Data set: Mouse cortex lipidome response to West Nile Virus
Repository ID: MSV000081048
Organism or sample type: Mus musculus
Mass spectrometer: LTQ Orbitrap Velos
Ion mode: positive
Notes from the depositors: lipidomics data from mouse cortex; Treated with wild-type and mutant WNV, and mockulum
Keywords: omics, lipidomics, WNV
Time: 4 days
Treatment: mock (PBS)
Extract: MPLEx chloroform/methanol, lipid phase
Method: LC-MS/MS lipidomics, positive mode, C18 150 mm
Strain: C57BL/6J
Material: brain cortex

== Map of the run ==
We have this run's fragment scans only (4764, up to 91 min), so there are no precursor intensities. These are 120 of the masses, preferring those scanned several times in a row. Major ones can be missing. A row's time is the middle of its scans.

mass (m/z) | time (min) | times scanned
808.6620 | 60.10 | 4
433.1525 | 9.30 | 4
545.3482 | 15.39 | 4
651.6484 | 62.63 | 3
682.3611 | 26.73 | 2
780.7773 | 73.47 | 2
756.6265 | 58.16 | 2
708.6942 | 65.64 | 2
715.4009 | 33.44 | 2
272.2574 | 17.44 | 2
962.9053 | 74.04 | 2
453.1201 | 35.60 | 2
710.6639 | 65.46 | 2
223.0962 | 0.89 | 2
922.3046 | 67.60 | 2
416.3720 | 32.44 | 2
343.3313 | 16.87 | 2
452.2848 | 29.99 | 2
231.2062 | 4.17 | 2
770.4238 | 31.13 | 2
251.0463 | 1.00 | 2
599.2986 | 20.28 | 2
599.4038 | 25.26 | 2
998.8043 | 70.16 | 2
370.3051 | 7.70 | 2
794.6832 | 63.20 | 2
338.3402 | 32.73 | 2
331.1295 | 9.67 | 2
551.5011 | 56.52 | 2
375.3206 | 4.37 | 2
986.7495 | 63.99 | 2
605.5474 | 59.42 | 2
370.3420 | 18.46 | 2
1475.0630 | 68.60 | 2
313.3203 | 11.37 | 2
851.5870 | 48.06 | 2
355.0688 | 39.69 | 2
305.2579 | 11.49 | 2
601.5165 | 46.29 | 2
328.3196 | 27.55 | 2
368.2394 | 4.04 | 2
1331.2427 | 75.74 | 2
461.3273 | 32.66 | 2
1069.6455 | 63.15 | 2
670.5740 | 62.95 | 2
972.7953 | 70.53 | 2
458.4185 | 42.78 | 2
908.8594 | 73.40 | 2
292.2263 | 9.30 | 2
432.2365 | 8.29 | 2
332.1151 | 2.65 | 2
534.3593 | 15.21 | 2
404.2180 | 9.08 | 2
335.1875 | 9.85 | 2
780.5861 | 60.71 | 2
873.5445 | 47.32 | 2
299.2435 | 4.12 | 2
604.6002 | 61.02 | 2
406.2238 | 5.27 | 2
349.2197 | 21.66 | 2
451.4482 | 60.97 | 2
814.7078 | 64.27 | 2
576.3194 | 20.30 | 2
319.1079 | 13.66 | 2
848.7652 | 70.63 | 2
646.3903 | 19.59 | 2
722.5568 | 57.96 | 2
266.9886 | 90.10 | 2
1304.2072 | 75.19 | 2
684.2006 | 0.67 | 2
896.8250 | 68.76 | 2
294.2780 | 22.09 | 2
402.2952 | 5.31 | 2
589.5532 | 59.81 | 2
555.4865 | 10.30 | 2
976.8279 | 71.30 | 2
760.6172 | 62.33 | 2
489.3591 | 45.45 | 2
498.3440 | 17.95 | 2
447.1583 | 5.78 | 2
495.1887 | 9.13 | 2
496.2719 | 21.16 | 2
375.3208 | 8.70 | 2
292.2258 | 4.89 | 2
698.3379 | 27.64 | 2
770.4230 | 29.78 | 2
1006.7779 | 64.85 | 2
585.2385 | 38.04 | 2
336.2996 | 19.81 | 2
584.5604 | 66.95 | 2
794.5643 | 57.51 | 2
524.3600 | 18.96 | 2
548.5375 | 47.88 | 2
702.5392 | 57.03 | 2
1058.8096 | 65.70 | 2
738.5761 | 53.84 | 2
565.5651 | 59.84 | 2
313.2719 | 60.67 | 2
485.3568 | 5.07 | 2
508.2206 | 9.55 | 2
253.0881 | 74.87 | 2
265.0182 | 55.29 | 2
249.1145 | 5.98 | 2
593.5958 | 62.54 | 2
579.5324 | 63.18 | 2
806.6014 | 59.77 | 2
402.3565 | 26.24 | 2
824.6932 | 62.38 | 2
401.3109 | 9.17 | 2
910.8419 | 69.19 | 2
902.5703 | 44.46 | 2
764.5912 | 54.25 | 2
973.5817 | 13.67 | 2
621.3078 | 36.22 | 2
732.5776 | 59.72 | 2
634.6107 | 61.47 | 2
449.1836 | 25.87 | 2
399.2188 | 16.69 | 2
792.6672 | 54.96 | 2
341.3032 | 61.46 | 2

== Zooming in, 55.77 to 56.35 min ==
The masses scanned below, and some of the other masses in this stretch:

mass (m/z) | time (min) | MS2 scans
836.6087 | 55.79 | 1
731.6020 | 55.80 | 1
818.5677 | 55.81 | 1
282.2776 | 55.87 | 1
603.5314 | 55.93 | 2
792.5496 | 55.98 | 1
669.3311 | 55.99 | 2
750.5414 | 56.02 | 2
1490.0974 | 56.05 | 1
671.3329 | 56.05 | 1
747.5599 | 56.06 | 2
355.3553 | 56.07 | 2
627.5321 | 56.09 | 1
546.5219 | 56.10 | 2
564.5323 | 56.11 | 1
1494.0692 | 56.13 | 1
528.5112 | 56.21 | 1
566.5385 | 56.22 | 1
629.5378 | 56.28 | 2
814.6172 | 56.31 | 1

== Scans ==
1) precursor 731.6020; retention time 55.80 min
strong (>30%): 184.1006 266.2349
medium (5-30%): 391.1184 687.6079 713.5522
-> Ion formula probably C41H84N2O6P+. (p = 0.71)

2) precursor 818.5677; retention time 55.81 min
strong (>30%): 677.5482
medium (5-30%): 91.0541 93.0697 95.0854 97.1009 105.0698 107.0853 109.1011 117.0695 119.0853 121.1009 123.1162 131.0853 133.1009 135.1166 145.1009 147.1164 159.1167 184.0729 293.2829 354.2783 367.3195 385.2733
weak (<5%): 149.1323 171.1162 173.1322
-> Ion formula C47H81NO8P+; adduct and structure open. (p = 1.00).
Peak assignments: m/z 91.0541 C7H7+; m/z 93.0697 C7H9+; m/z 95.0854 C7H11+; m/z 97.1009 C7H13+; m/z 105.0698 C8H9+; m/z 107.0853 C8H11+; m/z 109.1011 C8H13+; m/z 117.0695 C9H9+; m/z 119.0853 C9H11+; m/z 121.1009 C9H13+; m/z 123.1162 C9H15+; m/z 131.0853 C10H11+; m/z 133.1009 C10H13+; m/z 135.1166 C10H15+; m/z 145.1009 C11H13+; m/z 147.1164 C11H15+; m/z 149.1323 C11H17+; m/z 159.1167 C12H15+; m/z 171.1162 C13H15+; m/z 173.1322 C13H17+; m/z 184.0729 C5H15NO4P+; m/z 293.2829 C20H37O+; m/z 354.2783 C24H36NO+; m/z 367.3195 C23H43O3+; m/z 385.2733 C25H37O3+; m/z 677.5482 C45H73O4+

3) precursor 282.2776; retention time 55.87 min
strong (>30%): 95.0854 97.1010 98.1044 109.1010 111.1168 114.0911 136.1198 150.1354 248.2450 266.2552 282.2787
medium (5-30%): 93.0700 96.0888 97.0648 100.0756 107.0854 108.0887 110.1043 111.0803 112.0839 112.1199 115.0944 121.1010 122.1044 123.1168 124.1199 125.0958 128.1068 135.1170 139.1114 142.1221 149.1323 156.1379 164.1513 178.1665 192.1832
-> Ion formula C18H36NO+; adduct and structure open. (p = 0.91).
Peak assignments: m/z 93.0700 C7H9+; m/z 95.0854 C7H11+; m/z 97.0648 C6H9O+; m/z 97.1010 C7H13+; m/z 100.0756 C5H10NO+; m/z 107.0854 C8H11+; m/z 109.1010 C8H13+; m/z 111.0803 C7H11O+; m/z 111.1168 C8H15+; m/z 114.0911 C6H12NO+; m/z 121.1010 C9H13+; m/z 123.1168 C9H15+; m/z 125.0958 C8H13O+; m/z 128.1068 C7H14NO+; m/z 135.1170 C10H15+; m/z 139.1114 C9H15O+; m/z 142.1221 C8H16NO+; m/z 149.1323 C11H17+; m/z 156.1379 C9H18NO+; m/z 282.2787 C18H36NO+ precursor

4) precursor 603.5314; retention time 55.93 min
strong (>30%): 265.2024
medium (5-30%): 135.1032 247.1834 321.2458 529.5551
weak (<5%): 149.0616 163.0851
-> Ion formula C39H71O4+; adduct and structure open. This scan alone may not settle the call.

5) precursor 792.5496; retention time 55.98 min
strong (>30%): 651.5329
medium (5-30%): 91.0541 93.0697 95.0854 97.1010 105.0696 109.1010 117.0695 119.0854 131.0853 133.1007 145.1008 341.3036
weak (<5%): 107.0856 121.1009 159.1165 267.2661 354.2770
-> Level 3: PE 40:6 | C45H78NO8P | [M+H]+.
Peak assignments: m/z 91.0541 C7H7+; m/z 93.0697 C7H9+; m/z 95.0854 C7H11+; m/z 97.1010 C7H13+; m/z 105.0696 C8H9+; m/z 107.0856 C8H11+; m/z 109.1010 C8H13+; m/z 117.0695 C9H9+; m/z 119.0854 C9H11+; m/z 121.1009 C9H13+; m/z 131.0853 C10H11+; m/z 133.1007 C10H13+; m/z 145.1008 C11H13+; m/z 159.1165 C12H15+; m/z 341.3036 C21H41O3+; m/z 651.5329 C43H71O4+

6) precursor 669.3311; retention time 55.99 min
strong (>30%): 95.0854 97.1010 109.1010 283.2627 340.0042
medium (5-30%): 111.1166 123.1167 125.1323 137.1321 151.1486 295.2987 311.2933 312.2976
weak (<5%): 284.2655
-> Small ions: 151.1486 C11H19+, 137.1321 C10H17+, 125.1323 C9H17+, 123.1167 C9H15+, 111.1166 C8H15+, 109.1010 C8H13+, 97.1010 C7H13+, 95.0854 C7H11+.

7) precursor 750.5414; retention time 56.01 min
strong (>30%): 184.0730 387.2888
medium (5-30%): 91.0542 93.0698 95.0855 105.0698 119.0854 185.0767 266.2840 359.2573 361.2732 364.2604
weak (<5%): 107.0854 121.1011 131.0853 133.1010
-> Ion formula C43H77NO7P+; adduct and structure open. (p = 0.95). Class: Glycerophospholipids.
Peak assignments: m/z 91.0542 C7H7+; m/z 93.0698 C7H9+; m/z 95.0855 C7H11+; m/z 105.0698 C8H9+; m/z 107.0854 C8H11+; m/z 119.0854 C9H11+; m/z 121.1011 C9H13+; m/z 131.0853 C10H11+; m/z 133.1010 C10H13+; m/z 184.0730 C5H15NO4P+; m/z 266.2840 C18H36N+; m/z 359.2573 C23H35O3+; m/z 361.2732 C23H37O3+; m/z 364.2604 C18H39NO4P+; m/z 387.2888 C25H39O3+

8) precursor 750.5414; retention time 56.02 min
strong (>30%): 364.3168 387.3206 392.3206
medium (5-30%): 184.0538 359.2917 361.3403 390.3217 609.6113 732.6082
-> Ion formula C43H77NO7P+; adduct and structure open. This scan alone may not settle the call. Much of the strong signal is not assigned to this ion.

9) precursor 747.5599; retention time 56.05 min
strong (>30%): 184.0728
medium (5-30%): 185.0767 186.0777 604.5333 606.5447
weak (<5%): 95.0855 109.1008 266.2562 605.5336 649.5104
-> Ion formula probably C40H80N2O8P+. This scan alone may not settle the call. (p = 0.78).
Peak assignments: m/z 95.0855 C7H11+; m/z 109.1008 C8H13+; m/z 184.0728 C5H15NO4P+; m/z 606.5447 C38H72NO4+

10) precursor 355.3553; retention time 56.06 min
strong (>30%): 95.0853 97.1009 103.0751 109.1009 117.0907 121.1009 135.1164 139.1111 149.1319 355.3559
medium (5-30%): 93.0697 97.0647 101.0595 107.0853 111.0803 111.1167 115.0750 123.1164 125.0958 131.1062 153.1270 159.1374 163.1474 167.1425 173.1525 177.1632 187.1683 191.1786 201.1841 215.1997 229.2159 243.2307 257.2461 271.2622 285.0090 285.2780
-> Tentatively Methyl behenate, CCCCCCCCCCCCCCCCCCCCCC(=O)OC or a related isomer (C23H46O2, [M+H]+). (p = 0.52).
Peak assignments: m/z 93.0697 C7H9+; m/z 95.0853 C7H11+; m/z 97.0647 C6H9O+; m/z 97.1009 C7H13+; m/z 101.0595 C5H9O2+; m/z 103.0751 C5H11O2+; m/z 107.0853 C8H11+; m/z 109.1009 C8H13+; m/z 111.0803 C7H11O+; m/z 111.1167 C8H15+; m/z 115.0750 C6H11O2+; m/z 117.0907 C6H13O2+; m/z 121.1009 C9H13+; m/z 123.1164 C9H15+; m/z 125.0958 C8H13O+; m/z 131.1062 C7H15O2+; m/z 135.1164 C10H15+; m/z 139.1111 C9H15O+; m/z 149.1319 C11H17+; m/z 153.1270 C10H17O+; m/z 159.1374 C9H19O2+; m/z 163.1474 C12H19+; m/z 167.1425 C11H19O+; m/z 173.1525 C10H21O2+; m/z 177.1632 C13H21+; m/z 187.1683 C11H23O2+; m/z 191.1786 C14H23+; m/z 201.1841 C12H25O2+; m/z 215.1997 C13H27O2+; m/z 229.2159 C14H29O2+; m/z 243.2307 C15H31O2+; m/z 257.2461 C16H33O2+; m/z 271.2622 C17H35O2+; m/z 285.2780 C18H37O2+; m/z 355.3559 C23H47O2+ precursor
Ranked candidates for C23H46O2 [M+H]+: 0.41 Methyl behenate, CCCCCCCCCCCCCCCCCCCCCC(=O)OC; 0.59 none of these

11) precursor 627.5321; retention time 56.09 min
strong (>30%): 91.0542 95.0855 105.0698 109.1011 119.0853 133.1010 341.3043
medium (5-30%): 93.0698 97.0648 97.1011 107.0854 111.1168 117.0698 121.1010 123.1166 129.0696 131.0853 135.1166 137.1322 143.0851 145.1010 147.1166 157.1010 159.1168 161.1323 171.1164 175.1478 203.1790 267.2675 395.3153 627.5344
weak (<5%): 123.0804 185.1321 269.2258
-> Ion C41H71O4+, likely [M+H-H2O]+ of C41H72O5; structure open. (p = 0.95).
Peak assignments: m/z 91.0542 C7H7+; m/z 93.0698 C7H9+; m/z 95.0855 C7H11+; m/z 97.0648 C6H9O+; m/z 97.1011 C7H13+; m/z 105.0698 C8H9+; m/z 107.0854 C8H11+; m/z 109.1011 C8H13+; m/z 111.1168 C8H15+; m/z 117.0698 C9H9+; m/z 119.0853 C9H11+; m/z 121.1010 C9H13+; m/z 123.0804 C8H11O+; m/z 123.1166 C9H15+; m/z 129.0696 C10H9+; m/z 131.0853 C10H11+; m/z 133.1010 C10H13+; m/z 135.1166 C10H15+; m/z 137.1322 C10H17+; m/z 143.0851 C11H11+; m/z 145.1010 C11H13+; m/z 147.1166 C11H15+; m/z 157.1010 C12H13+; m/z 159.1168 C12H15+; m/z 161.1323 C12H17+; m/z 171.1164 C13H15+; m/z 175.1478 C13H19+; m/z 185.1321 C14H17+; m/z 203.1790 C15H23+; m/z 267.2675 C18H35O+; m/z 269.2258 C20H29+; m/z 341.3043 C21H41O3+; m/z 395.3153 C24H43O4+; m/z 627.5344 C41H71O4+ precursor

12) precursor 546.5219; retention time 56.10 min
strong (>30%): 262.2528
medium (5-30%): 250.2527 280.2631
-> Tentatively the lipid Cer 36:2;O2 (C36H69NO3, [M+H-H2O]+). (p = 0.63).
Peak assignments: m/z 250.2527 C17H32N+; m/z 262.2528 C18H32N+; m/z 280.2631 C18H34NO+

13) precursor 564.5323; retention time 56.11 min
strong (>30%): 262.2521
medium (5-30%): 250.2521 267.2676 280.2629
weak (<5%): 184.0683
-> Tentatively the lipid Cer 36:2;O2 (C36H69NO3, [M+H]+). (p = 0.63).
Peak assignments: m/z 250.2521 C17H32N+; m/z 262.2521 C18H32N+; m/z 267.2676 C18H35O+; m/z 280.2629 C18H34NO+

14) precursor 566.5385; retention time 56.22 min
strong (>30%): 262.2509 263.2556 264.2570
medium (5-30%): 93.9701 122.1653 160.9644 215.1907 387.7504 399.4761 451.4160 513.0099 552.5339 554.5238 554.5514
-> Ion formula probably C36H70NO3+. The selected precursor is its M+2 isotope peak.

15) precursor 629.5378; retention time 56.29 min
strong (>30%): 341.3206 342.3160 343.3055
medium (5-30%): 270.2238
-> Ion formula probably C41H71O4+. The selected precursor is its M+2 isotope peak.

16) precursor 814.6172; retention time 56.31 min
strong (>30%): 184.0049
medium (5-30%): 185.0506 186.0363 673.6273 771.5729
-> Ion formula probably C46H87NO8P+. The selected precursor is its M+2 isotope peak.

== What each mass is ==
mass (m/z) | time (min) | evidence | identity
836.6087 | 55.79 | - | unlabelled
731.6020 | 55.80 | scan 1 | tentatively C41H84N2O6P+
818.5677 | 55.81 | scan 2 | C47H81NO8P+
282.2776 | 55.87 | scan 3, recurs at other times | C18H36NO+ (perhaps background, or a peak's tail)
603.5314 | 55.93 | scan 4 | probably C39H71O4+
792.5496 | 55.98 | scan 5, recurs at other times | PE 40:6, C45H78NO8P [M+H]+ (perhaps background, or a peak's tail)
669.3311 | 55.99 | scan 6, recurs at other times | unlabelled (perhaps background, or a peak's tail)
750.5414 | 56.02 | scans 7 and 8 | C43H77NO7P+
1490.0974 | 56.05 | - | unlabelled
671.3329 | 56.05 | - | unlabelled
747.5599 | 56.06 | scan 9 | tentatively C40H80N2O8P+
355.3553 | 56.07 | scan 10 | tentatively Methyl behenate or an isomer, C23H46O2 [M+H]+
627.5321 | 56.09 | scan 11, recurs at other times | probably C41H72O5 [M+H-H2O]+ (perhaps background, or a peak's tail)
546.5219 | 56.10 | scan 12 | tentatively Cer 36:2;O2, C36H69NO3 [M+H-H2O]+
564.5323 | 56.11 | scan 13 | tentatively Cer 36:2;O2, C36H69NO3 [M+H]+
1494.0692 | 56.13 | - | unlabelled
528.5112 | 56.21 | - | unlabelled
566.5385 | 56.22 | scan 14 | perhaps an isotope peak of C36H70NO3+
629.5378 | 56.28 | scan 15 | perhaps an isotope peak of C41H71O4+
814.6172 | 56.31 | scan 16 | perhaps an isotope peak of C46H87NO8P+